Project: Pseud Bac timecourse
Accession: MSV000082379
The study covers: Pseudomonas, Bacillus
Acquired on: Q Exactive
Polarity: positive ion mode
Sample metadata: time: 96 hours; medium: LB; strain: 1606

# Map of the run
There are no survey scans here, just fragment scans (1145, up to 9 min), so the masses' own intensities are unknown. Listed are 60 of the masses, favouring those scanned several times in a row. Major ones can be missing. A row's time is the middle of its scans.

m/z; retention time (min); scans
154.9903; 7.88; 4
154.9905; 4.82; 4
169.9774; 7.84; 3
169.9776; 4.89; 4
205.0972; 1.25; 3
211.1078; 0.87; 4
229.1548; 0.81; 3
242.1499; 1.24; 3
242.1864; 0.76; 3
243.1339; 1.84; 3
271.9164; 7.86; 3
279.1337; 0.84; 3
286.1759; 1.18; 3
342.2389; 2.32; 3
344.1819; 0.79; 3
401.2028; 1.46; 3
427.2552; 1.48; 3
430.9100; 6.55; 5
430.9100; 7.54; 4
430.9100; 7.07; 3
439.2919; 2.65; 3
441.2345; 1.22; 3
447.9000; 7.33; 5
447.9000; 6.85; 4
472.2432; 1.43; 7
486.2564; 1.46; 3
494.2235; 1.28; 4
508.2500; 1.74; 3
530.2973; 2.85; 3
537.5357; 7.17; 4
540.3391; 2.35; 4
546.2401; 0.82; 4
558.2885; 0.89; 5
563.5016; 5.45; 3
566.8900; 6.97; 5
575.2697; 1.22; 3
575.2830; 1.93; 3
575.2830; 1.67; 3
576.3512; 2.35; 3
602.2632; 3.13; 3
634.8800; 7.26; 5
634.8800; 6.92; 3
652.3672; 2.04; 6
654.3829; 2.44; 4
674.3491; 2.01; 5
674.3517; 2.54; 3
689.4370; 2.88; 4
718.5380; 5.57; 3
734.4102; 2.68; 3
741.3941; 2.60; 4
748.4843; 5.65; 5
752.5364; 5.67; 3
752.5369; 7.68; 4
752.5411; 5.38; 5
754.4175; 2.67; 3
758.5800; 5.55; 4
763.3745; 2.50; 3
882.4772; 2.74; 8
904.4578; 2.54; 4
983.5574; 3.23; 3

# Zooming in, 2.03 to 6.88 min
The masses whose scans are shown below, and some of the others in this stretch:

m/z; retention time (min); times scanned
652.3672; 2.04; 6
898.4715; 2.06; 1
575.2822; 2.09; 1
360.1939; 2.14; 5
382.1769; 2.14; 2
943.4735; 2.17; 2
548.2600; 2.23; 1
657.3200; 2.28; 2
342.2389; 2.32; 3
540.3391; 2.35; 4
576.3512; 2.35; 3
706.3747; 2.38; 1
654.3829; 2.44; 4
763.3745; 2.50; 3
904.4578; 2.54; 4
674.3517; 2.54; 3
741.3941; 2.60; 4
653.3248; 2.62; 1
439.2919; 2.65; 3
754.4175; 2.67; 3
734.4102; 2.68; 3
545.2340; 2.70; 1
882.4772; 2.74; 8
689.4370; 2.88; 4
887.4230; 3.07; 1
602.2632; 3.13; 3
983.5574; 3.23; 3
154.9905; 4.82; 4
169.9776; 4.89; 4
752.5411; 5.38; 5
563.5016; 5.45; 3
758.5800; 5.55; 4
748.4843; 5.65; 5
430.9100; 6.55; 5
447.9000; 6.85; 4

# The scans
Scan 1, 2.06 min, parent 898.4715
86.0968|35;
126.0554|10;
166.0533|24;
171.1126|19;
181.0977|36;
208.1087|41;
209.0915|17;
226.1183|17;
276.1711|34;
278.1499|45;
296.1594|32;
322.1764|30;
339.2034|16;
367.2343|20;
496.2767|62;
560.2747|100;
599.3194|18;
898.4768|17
Fragments with one fitting formula: 126.0554 C6H8NO2+, 86.0968 C5H12N+. Formula: undetermined. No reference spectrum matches.

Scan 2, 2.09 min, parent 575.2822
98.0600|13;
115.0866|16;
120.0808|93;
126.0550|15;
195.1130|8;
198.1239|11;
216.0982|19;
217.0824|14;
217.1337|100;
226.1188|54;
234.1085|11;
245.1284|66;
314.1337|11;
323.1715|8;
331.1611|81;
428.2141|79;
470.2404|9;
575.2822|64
Likely NC(=O)CCC(NC(=O)C1CCCN1C(=O)C1CCCN1C(=O)C(N)Cc1ccccc1)C(=O)NC(CO)C(=O)O or a close isomer (C27H38N6O8, [M+H]+).
Peak formulas, by exact mass: m/z 575.2822 precursor; m/z 470.2404 C24H32N5O5+; m/z 428.2141 C18H30N5O7+; m/z 331.1611 C13H23N4O6+; m/z 245.1284 C14H17N2O2+; m/z 234.1085 C8H16N3O5+; m/z 226.1188 C10H16N3O3+; m/z 217.1337 C13H17N2O+; m/z 217.0824 C8H13N2O5+; m/z 216.0982 C8H14N3O4+; m/z 198.1239 C9H16N3O2+; m/z 195.1130 C10H15N2O2+; m/z 126.0550 C6H8NO2+; m/z 120.0808 C8H10N+; m/z 115.0866 C5H11N2O+; m/z 98.0600 C5H8NO+

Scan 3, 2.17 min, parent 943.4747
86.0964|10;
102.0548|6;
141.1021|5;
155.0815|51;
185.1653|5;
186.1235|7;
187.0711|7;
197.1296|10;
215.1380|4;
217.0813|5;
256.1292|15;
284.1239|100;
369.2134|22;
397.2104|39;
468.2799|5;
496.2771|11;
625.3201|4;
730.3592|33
Fragments with one fitting formula: 155.0815 C7H11N2O2+, 102.0548 C4H8NO2+, 86.0964 C5H12N+. Formula: undetermined. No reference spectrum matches.

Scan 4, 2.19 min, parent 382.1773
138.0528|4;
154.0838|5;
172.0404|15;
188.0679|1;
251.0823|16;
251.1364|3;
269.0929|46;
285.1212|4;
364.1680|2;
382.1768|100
[M+Na]+ of C16H29N3O4S; a weak lead is Ile-Pro-Met, CCC(C)C(N)C(=O)N1CCCC1C(=O)NC(CCSC)C(=O)O or something close to it. This ion alone may not settle the call.
Peak formulas, by exact mass: m/z 382.1768 precursor; m/z 364.1680 C16H27N3NaO3S+ (H2O lost); m/z 269.0929 C10H18N2NaO3S+; m/z 251.1364 C11H20N2NaO3+; m/z 251.0823 C10H16N2NaO2S+; m/z 154.0838 C6H13NNaO2+; m/z 138.0528 C5H9NNaO2+

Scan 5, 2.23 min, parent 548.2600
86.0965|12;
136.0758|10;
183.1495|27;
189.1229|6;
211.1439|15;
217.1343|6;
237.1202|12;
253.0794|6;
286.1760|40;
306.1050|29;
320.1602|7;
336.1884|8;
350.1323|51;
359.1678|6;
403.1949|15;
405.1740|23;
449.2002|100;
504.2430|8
Fragments with one fitting formula: 136.0758 C8H10NO+, 86.0965 C5H12N+. Formula: undetermined. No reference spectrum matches.

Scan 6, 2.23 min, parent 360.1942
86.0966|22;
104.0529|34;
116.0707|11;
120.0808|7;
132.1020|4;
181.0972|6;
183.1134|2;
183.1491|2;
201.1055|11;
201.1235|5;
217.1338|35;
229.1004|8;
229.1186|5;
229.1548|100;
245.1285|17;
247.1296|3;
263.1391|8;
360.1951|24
Comes out with scan 4, and together they fit one molecule, C16H29N3O4S, as [M+Na]+ there and [M+H]+ here. That would make the ion C16H30N3O4S+.
Candidates for C16H29N3O4S [M+H]+, with the chance of each: Met-Pro-Ile, CCC(C)C(NC(=O)C1CCCN1C(=O)C(N)CCSC)C(=O)O 0.26; Met-Pro-Leu, CSCCC(N)C(=O)N1CCCC1C(=O)NC(CC(C)C)C(=O)O 0.21; none of these 0.53
Peak formulas, by exact mass: m/z 360.1951 precursor; m/z 263.1391 C14H19N2O3+; m/z 245.1285 C14H17N2O2+; m/z 229.1548 C11H21N2O3+; m/z 229.1186 C10H17N2O4+; m/z 229.1004 C10H17N2O2S+; m/z 217.1338 C13H17N2O+; m/z 201.1235 C9H17N2O3+; m/z 201.1055 C9H17N2OS+; m/z 181.0972 C9H13N2O2+; m/z 120.0808 C8H10N+; m/z 116.0707 C5H10NO2+; m/z 104.0529 C4H10NS+; m/z 86.0966 C5H12N+

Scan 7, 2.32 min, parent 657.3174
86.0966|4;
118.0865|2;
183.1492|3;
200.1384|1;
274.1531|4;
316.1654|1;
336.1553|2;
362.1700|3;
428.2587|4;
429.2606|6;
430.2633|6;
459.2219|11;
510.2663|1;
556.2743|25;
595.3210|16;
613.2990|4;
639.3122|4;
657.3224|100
Fragments with one fitting formula: 118.0865 C5H12NO2+, 86.0966 C5H12N+. Formula: undetermined. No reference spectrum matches.

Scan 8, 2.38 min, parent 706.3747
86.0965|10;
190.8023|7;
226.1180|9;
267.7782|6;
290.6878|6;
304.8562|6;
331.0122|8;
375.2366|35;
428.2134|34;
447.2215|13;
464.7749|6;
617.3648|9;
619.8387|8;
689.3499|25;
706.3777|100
Ion C31H53N7NaO10+, likely [M+Na]+ of C31H53N7O10; structure open. A better scan would help confirm this.
Peak formulas, by exact mass: m/z 706.3777 precursor; m/z 689.3499 C31H50N6NaO10+ (NH3 lost); m/z 86.0965 C5H12N+

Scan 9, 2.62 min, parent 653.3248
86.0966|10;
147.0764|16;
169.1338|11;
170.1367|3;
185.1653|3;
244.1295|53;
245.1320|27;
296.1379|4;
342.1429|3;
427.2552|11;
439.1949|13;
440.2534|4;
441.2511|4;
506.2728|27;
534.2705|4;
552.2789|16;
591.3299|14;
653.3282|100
Ion C31H46N6NaO8+, likely [M+Na]+ of C31H46N6O8; structure open. This ion alone may not settle the call.
Peak formulas, by exact mass: m/z 653.3282 precursor; m/z 552.2789 C27H39N5NaO6+; m/z 427.2552 C20H35N4O6+; m/z 342.1429 C16H21N3NaO4+; m/z 296.1379 C15H19N3NaO2+; m/z 245.1320 C19H17+; m/z 244.1295 C10H18N3O4+; m/z 185.1653 C10H21N2O+; m/z 169.1338 C9H17N2O+; m/z 147.0764 C5H11N2O3+; m/z 86.0966 C5H12N+

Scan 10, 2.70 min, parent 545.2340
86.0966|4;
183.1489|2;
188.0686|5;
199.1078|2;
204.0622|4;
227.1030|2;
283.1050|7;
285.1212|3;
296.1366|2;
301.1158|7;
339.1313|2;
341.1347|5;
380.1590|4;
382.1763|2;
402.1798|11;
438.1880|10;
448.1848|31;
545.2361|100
Fragments with one fitting formula: 86.0966 C5H12N+. Ranked ion formulas (unconfirmed): C24H37N2O12+, score 0.20. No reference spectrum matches.

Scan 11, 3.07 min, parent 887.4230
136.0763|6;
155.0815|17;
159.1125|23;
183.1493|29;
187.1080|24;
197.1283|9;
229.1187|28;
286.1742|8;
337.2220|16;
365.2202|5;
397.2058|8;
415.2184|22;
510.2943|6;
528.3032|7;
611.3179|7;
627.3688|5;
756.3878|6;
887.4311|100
Fragments with one fitting formula: 155.0815 C7H11N2O2+, 136.0763 C8H10NO+. Formula: undetermined. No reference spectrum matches.

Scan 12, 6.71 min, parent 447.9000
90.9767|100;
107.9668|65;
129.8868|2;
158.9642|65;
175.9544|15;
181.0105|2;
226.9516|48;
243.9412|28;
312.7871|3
Reads as inorganic or metal-containing ion.

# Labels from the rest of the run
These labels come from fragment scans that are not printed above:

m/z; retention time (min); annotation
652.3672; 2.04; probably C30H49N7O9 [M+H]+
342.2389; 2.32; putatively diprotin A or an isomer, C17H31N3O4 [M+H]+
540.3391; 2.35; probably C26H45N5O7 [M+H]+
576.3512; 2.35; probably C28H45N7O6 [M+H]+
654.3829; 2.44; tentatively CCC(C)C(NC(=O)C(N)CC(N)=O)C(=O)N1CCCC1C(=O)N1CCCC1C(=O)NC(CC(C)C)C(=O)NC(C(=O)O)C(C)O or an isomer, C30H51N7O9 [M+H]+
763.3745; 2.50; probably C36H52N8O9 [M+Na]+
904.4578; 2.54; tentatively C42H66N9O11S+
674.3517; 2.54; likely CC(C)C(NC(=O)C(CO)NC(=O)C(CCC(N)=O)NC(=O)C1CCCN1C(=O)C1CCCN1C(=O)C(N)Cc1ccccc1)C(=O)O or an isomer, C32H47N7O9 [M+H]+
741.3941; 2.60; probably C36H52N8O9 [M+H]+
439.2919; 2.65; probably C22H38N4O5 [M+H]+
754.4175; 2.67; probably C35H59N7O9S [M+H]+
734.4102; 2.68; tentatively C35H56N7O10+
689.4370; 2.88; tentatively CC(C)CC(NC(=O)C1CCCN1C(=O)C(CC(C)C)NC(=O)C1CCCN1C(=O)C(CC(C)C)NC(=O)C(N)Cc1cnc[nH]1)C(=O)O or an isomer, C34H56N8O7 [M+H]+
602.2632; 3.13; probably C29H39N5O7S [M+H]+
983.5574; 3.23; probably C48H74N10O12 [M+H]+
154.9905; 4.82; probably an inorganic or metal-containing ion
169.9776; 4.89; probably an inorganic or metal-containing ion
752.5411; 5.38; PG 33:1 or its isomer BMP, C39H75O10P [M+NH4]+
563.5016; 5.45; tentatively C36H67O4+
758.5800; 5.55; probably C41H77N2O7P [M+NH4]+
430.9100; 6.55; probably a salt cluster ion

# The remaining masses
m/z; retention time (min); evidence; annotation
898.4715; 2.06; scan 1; unlabelled
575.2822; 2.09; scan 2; likely NC(=O)CCC(NC(=O)C1CCCN1C(=O)C1CCCN1C(=O)C(N)Cc1ccccc1)C(=O)NC(CO)C(=O)O or an isomer, C27H38N6O8 [M+H]+
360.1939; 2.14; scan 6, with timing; probably [M+H]+ of the molecule that gives 382.1769 (tentatively Ile-Pro-Met or an isomer)
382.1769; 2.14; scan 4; tentatively Ile-Pro-Met or an isomer, C16H29N3O4S [M+Na]+
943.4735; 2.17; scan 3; unlabelled
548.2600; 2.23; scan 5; unlabelled
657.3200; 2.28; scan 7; unlabelled
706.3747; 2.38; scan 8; probably C31H53N7O10 [M+Na]+
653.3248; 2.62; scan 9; probably C31H46N6O8 [M+Na]+
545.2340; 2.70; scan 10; unlabelled
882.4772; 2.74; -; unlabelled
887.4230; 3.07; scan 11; unlabelled
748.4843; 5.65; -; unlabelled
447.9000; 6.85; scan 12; probably an inorganic or metal-containing ion

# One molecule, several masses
- At 2.14 min, 2 masses probably come from one molecule, tentatively Ile-Pro-Met or an isomer (C16H29N3O4S): 382.1769 [M+Na]+ and 360.1939 [M+H]+.